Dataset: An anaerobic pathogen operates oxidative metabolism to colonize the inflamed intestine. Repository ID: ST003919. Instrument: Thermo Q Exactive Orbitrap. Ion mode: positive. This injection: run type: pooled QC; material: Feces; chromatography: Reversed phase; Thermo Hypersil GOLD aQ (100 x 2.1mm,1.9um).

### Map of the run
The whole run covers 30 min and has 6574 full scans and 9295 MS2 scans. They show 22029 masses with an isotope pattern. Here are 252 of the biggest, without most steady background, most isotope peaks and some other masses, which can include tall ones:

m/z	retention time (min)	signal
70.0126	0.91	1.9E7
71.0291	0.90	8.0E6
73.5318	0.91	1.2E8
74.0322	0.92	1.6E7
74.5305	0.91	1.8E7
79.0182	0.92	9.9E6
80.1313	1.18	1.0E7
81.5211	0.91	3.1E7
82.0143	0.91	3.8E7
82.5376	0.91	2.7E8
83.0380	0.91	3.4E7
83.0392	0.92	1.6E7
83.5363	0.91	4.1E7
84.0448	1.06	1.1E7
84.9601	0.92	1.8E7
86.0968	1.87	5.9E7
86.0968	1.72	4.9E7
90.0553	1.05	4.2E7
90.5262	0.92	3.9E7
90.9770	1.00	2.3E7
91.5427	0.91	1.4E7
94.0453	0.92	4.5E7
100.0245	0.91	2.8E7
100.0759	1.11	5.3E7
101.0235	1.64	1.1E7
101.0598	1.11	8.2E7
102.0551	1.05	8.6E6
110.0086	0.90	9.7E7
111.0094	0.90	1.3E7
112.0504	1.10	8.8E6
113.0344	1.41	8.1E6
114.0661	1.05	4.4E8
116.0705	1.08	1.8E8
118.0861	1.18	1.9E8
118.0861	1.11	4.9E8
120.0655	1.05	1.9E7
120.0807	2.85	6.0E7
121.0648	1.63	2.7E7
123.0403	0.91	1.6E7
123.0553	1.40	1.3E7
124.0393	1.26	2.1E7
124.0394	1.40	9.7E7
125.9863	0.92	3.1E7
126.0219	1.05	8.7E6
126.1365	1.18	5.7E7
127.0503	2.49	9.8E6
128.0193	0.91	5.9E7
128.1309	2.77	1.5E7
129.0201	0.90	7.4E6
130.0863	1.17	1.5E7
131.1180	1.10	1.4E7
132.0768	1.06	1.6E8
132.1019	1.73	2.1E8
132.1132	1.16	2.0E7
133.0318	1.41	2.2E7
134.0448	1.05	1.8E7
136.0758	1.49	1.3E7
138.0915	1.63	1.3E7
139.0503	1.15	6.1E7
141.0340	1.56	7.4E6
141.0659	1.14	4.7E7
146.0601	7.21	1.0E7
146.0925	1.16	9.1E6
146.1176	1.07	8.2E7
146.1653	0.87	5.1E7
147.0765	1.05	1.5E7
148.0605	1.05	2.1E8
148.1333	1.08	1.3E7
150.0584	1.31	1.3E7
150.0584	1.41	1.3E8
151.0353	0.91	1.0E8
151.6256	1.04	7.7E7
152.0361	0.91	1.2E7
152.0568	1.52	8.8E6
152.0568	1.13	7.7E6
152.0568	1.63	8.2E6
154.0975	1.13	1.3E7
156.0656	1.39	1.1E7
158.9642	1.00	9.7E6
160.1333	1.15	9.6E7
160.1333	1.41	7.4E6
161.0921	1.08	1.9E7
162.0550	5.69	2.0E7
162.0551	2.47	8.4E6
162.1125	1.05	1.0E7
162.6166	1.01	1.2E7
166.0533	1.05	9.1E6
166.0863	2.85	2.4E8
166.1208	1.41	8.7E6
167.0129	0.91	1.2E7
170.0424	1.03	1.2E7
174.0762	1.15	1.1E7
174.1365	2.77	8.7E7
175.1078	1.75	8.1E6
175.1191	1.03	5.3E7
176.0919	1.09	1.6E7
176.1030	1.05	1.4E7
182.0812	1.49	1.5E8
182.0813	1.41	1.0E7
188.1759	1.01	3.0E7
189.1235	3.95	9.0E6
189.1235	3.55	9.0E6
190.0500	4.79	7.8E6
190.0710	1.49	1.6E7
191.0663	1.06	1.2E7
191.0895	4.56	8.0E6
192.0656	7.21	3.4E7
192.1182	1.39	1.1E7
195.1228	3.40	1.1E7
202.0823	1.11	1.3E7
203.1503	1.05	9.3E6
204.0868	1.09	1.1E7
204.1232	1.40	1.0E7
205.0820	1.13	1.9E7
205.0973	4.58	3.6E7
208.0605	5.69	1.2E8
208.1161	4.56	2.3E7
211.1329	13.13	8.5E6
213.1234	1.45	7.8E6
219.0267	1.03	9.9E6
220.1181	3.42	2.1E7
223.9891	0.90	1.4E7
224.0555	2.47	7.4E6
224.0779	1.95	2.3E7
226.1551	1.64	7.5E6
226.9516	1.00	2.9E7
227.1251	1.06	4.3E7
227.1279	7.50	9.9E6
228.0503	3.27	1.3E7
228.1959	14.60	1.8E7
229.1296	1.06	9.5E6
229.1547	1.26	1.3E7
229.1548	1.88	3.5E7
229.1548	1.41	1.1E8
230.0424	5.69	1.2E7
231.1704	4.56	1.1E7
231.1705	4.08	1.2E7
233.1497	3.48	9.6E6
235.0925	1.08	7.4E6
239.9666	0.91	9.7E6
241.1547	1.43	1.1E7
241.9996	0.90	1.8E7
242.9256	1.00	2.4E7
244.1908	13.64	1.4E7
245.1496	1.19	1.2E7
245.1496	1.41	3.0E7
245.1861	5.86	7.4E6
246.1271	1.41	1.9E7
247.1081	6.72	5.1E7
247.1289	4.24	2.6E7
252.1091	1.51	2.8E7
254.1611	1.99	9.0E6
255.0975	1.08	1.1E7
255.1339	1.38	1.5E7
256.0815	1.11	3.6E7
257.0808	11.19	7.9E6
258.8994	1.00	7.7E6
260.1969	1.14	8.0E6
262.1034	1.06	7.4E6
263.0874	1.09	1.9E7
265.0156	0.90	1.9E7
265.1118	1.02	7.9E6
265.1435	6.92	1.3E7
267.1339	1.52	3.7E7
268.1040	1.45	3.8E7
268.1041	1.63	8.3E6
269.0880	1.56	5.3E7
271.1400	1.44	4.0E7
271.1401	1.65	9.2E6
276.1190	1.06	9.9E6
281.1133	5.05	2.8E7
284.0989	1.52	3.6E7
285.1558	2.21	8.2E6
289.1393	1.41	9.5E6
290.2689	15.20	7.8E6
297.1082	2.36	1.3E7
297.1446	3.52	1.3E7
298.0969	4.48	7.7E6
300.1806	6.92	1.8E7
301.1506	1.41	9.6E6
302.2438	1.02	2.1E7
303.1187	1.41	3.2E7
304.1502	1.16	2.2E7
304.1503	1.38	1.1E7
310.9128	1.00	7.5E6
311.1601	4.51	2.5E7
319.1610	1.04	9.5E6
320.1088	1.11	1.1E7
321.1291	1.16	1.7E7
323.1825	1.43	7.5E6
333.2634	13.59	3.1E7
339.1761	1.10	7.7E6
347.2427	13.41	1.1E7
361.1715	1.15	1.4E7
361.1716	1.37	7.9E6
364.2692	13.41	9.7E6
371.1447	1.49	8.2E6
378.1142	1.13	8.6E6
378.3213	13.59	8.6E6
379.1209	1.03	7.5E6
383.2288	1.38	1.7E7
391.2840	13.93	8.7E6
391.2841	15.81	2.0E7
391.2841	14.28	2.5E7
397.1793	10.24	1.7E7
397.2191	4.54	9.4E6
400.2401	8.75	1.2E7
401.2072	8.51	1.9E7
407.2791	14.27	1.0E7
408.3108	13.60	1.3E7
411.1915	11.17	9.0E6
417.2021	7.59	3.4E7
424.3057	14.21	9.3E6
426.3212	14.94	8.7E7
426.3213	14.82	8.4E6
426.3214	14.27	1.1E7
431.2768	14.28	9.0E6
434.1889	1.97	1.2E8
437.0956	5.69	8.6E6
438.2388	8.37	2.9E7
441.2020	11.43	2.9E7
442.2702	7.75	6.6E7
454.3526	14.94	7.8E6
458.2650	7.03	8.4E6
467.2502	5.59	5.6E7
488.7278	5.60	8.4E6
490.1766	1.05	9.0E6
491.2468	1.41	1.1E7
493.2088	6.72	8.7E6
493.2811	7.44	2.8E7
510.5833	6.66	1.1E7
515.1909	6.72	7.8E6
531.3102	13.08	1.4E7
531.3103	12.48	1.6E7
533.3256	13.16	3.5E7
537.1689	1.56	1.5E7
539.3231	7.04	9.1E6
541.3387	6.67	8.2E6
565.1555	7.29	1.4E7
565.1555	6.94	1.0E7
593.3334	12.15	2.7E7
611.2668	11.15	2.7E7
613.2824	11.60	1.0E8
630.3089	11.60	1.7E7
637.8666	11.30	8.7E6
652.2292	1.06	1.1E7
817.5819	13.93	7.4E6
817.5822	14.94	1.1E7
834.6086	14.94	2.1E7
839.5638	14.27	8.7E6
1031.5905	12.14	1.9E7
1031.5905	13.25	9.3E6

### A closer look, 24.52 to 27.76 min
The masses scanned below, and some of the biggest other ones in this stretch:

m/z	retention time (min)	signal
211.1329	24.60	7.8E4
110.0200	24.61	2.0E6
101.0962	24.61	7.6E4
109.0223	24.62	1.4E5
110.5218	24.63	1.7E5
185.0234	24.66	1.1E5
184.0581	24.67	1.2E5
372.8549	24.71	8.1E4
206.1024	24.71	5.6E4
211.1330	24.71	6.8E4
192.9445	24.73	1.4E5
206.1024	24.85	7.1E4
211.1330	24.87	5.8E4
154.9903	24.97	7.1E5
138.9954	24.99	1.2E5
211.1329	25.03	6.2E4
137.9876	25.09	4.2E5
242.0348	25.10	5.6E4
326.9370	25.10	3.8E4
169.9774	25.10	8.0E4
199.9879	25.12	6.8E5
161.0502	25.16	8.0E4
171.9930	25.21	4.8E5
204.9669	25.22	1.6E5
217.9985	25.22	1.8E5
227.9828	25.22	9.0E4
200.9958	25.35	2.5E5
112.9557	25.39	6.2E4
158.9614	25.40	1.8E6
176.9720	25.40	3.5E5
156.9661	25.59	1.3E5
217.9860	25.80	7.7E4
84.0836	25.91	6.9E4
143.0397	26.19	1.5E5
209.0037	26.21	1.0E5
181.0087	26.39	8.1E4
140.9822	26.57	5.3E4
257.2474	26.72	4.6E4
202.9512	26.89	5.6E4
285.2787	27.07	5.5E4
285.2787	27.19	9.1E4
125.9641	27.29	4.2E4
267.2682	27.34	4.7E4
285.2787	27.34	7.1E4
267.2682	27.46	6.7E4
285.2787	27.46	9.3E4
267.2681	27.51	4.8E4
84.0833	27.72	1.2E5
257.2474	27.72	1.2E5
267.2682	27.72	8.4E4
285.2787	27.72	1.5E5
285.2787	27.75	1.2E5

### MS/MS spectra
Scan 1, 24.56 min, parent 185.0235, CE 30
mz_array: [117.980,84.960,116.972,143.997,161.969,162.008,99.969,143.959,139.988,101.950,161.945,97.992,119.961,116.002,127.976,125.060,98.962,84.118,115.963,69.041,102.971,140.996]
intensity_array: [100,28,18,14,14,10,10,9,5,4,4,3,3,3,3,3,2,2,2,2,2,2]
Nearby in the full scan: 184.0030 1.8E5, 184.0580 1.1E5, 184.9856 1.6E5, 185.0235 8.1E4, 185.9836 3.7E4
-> Reads as inorganic or metal-containing ion. Confidence 0.80. The spectrum may be mixed.

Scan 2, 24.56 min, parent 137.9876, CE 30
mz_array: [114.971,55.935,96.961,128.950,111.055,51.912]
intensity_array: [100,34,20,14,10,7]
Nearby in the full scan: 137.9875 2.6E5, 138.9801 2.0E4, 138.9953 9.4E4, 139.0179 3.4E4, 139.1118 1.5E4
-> Reads as inorganic or metal-containing ion. Confidence 0.80.

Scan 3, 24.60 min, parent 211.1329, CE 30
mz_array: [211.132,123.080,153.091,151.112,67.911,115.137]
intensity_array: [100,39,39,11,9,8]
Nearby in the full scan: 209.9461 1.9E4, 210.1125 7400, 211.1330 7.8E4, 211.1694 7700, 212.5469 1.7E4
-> Composition C12H19O3+; not identified further. Confidence 0.99.
Peaks:
  123.080 = C8H11O+ loss of C4H8O2
  151.112 = C10H15O+ loss of C2H4O2
  153.091 = C9H13O2+ loss of C3H6O
  211.132 = C12H19O3+ (precursor)
Possible structures for C12H18O3 [M+H]+ (probability):
  5,5-dimethyl-2-(3-oxobutyl)cyclohexane-1,3-dione, CC(=O)CCC1C(=O)CC(C)(C)CC1=O 8%
  C=CCC1CC(=O)CC2OC(C)(C)OC12 6%
  C=CC(=C)C1(C(C)=O)COC(C)(C)OC1 3%
  something else 83%

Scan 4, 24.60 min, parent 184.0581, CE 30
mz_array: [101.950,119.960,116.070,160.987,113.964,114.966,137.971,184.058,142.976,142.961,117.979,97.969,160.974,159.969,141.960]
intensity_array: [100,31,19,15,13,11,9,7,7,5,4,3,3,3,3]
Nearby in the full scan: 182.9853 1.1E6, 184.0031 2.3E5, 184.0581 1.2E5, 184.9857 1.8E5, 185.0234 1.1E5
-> Reads as inorganic or metal-containing ion. Confidence 0.80. The spectrum may be mixed.

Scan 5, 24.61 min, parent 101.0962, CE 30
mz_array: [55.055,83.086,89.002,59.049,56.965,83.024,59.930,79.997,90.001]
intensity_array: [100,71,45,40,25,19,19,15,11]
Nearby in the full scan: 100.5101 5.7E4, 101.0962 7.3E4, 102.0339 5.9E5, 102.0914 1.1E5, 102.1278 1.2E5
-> Likely formula C6H12O ([M+H]+, ion C6H13O+). Confidence 0.88. The spectrum may be mixed.
Peaks:
  55.055 = C4H7+ loss of C2H6O
  59.049 = C3H7O+ loss of C3H6
  83.086 = C6H11+ loss of H2O
Possible structures for C6H12O [M+H]+ (probability):
  Methyl isobutyl ketone, CC(=O)CC(C)C 34%
  3-Hexen-1-ol, CCC=CCCO 3%
  Ethyl isopropyl ketone, CCC(=O)C(C)C 3%
  something else 60%

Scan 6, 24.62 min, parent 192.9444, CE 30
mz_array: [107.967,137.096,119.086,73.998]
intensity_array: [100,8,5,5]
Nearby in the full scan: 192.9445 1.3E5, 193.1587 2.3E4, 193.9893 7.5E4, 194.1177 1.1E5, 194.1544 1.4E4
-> Reads as inorganic or metal-containing ion. A better scan would help confirm this. Confidence 0.78.

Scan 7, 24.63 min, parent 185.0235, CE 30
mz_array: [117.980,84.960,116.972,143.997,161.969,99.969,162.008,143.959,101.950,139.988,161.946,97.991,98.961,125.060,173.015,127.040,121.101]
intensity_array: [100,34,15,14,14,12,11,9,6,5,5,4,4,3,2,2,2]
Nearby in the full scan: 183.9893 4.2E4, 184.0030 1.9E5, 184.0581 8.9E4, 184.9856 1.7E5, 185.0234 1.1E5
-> Reads as inorganic or metal-containing ion. Confidence 0.80. The spectrum may be mixed.

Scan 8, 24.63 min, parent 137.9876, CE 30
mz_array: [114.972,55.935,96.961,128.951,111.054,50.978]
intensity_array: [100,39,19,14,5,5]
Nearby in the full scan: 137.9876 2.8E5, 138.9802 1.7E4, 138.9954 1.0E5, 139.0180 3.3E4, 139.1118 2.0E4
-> Reads as inorganic or metal-containing ion. Confidence 0.80.

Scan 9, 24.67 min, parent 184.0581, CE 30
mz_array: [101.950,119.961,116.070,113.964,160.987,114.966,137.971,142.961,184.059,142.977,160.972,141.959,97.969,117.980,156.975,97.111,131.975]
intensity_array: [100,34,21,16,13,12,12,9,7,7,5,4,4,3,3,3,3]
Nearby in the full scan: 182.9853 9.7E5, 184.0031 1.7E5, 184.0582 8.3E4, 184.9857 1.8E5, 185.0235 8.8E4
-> Reads as inorganic or metal-containing ion. Confidence 0.80. The spectrum may be mixed.

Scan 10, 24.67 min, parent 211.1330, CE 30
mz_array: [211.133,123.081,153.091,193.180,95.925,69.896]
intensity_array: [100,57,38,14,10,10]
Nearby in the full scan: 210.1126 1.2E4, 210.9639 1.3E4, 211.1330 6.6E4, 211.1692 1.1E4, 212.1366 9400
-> Composition C12H19O3+; not identified further. Confidence 0.95.
Peaks:
  123.081 = C8H11O+ loss of C4H8O2
  153.091 = C9H13O2+ loss of C3H6O
  211.133 = C12H19O3+ (precursor)
Possible structures for C12H18O3 [M+H]+ (probability):
  C=CCOCC1C2CCC3(OCCO3)C21 14%
  CCC1C2=C(CCCC2=O)OC(O)C1C 7%
  something else 79%

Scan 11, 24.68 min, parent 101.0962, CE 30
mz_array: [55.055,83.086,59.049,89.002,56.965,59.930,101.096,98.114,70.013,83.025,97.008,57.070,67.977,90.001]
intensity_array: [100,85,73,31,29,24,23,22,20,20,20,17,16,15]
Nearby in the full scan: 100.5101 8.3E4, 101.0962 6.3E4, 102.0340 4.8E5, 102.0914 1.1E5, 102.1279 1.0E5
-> Likely formula C6H12O ([M+H]+, ion C6H13O+). Confidence 0.88. The spectrum may be mixed.
Peaks:
  55.055 = C4H7+ loss of C2H6O
  57.070 = C4H9+ loss of C2H4O
  59.049 = C3H7O+ loss of C3H6
  83.086 = C6H11+ loss of H2O
  101.096 = C6H13O+ (precursor)
Possible structures for C6H12O [M+H]+ (probability):
  Methyl isobutyl ketone, CC(=O)CC(C)C 34%
  3-Hexen-1-ol, CCC=CCCO 3%
  Ethyl isopropyl ketone, CCC(=O)C(C)C 3%
  something else 60%

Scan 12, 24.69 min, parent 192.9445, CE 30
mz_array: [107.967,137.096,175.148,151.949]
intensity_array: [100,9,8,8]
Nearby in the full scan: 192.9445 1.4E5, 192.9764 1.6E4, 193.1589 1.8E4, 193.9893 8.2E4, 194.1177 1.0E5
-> Reads as inorganic or metal-containing ion. A better scan would help confirm this. Confidence 0.78.

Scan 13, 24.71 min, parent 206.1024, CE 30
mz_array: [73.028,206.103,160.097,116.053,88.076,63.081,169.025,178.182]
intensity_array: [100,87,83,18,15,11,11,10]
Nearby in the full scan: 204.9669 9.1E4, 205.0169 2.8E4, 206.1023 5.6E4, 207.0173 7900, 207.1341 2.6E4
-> Likely formula C8H15NO5 ([M+H]+, ion C8H16NO5+). Confidence 0.87. Likely class: Carboxylic acids and derivatives.
Peaks:
  73.028 = C3H5O2+ loss of C5H11NO3
  88.076 = C4H10NO+ loss of C4H6O4
  160.097 = C7H14NO3+ loss of CH2O2
  206.103 = C8H16NO5+ (precursor)
Possible structures for C8H15NO5 [M+H]+ (probability):
  O=COCCN(CCO)CCOC=O (in silico) 12%
  something else 88%

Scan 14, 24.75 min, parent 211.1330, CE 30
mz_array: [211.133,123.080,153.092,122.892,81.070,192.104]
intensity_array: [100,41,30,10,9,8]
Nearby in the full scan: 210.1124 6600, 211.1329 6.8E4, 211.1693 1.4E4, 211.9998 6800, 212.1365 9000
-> Composition C12H19O3+; not identified further. Confidence 0.97.
Peaks:
  81.070 = C6H9+ loss of C6H10O3
  123.080 = C8H11O+ loss of C4H8O2
  153.092 = C9H13O2+ loss of C3H6O
  211.133 = C12H19O3+ (precursor)
Possible structures for C12H18O3 [M+H]+ (probability):
  C=CCOCC1C2CCC3(OCCO3)C21 14%
  4-(4-acetylcyclohex-3-en-1-yl)oxybutanal, CC(=O)C1=CCC(OCCCC=O)CC1 5%
  1-(2,2,5-trimethyl-1,3-dioxan-5-yl)pent-2-yn-1-one, CCC#CC(=O)C1(C)COC(C)(C)OC1 4%
  something else 77%

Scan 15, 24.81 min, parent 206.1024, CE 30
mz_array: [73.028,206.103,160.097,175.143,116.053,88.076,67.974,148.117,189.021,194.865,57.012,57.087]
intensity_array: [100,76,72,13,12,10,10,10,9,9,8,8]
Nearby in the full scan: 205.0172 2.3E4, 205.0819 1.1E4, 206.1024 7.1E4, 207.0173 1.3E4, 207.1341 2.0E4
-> Tentative composition C8H16NO5+. This spectrum alone may not be enough to confirm it. Confidence 0.84.
Peaks:
  73.028 = C3H5O2+ loss of C5H11NO3
  88.076 = C4H10NO+ loss of C4H6O4
  160.097 = C7H14NO3+ loss of CH2O2
  206.103 = C8H16NO5+ (precursor)

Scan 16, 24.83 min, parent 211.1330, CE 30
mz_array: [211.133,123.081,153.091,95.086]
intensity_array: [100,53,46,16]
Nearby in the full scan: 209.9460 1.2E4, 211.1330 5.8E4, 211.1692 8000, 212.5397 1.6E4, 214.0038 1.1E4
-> Composition C12H19O3+; not identified further. Confidence 0.99.
Peaks:
  95.086 = C7H11+ loss of C5H8O3
  123.081 = C8H11O+ loss of C4H8O2
  153.091 = C9H13O2+ loss of C3H6O
  211.133 = C12H19O3+ (precursor)

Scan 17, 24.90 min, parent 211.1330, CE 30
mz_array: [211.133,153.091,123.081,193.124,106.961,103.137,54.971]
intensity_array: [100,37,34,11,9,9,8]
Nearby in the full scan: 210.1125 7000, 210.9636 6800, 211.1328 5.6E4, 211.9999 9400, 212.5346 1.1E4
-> Composition C12H19O3+; not identified further. Confidence 0.99.
Peaks:
  123.081 = C8H11O+ loss of C4H8O2
  153.091 = C9H13O2+ loss of C3H6O
  211.133 = C12H19O3+ (precursor)
Possible structures for C12H18O3 [M+H]+ (probability):
  CC1(C)CC(=O)C2=C(C1)OC(C)(CO)C2 20%
  5,5-dimethyl-2-(3-oxobutyl)cyclohexane-1,3-dione, CC(=O)CCC1C(=O)CC(C)(C)CC1=O 8%
  something else 72%

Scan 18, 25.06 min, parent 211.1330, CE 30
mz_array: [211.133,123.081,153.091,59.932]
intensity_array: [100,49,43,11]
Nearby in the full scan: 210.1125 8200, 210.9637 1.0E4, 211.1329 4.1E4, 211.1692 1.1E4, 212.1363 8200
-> Composition C12H19O3+; not identified further. Confidence 0.98.
Peaks:
  123.081 = C8H11O+ loss of C4H8O2
  153.091 = C9H13O2+ loss of C3H6O
  211.133 = C12H19O3+ (precursor)

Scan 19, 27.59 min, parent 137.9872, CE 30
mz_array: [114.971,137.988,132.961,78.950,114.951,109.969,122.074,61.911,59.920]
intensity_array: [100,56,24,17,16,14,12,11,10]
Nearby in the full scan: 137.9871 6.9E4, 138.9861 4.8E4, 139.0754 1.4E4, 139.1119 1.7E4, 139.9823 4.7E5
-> Reads as inorganic or metal-containing ion. Confidence 0.80.

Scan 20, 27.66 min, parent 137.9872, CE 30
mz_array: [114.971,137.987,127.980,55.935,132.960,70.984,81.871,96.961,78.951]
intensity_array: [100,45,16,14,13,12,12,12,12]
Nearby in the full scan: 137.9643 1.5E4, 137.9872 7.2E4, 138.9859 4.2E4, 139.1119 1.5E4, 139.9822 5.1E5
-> Reads as inorganic or metal-containing ion. Confidence 0.80.

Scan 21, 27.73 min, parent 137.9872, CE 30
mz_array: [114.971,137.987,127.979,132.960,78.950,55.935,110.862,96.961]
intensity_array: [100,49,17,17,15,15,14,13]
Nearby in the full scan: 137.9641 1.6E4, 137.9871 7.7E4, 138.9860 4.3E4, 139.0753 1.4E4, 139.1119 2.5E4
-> Reads as inorganic or metal-containing ion. Confidence 0.80.

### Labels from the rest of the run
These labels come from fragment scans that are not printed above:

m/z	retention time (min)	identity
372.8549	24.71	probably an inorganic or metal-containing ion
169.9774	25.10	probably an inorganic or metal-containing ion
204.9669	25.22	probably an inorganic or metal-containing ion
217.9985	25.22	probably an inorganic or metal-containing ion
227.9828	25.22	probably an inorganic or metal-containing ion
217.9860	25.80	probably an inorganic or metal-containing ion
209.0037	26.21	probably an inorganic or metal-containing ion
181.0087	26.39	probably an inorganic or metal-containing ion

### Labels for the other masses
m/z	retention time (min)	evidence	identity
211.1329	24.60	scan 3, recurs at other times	C12H19O3+ (perhaps background, or a peak's tail)
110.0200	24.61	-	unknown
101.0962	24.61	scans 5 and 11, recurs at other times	probably C6H12O [M+H]+ (the spectrum may be mixed) (perhaps background, or a peak's tail)
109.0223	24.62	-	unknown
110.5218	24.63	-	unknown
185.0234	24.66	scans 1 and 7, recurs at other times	probably an inorganic or metal-containing ion (perhaps background, or a peak's tail)
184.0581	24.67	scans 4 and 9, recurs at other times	probably an inorganic or metal-containing ion (perhaps background, or a peak's tail)
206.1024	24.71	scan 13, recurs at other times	probably C8H15NO5 [M+H]+ (perhaps background, or a peak's tail)
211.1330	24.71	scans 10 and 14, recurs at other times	C12H19O3+ (perhaps background, or a peak's tail)
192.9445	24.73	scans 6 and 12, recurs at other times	probably an inorganic or metal-containing ion (perhaps background, or a peak's tail)
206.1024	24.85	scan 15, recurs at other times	tentatively C8H16NO5+ (perhaps background, or a peak's tail)
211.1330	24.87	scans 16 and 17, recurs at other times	C12H19O3+ (perhaps background, or a peak's tail)
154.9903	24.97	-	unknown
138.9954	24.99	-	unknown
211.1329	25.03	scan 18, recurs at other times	C12H19O3+ (perhaps background, or a peak's tail)
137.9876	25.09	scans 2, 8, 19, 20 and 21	probably an inorganic or metal-containing ion
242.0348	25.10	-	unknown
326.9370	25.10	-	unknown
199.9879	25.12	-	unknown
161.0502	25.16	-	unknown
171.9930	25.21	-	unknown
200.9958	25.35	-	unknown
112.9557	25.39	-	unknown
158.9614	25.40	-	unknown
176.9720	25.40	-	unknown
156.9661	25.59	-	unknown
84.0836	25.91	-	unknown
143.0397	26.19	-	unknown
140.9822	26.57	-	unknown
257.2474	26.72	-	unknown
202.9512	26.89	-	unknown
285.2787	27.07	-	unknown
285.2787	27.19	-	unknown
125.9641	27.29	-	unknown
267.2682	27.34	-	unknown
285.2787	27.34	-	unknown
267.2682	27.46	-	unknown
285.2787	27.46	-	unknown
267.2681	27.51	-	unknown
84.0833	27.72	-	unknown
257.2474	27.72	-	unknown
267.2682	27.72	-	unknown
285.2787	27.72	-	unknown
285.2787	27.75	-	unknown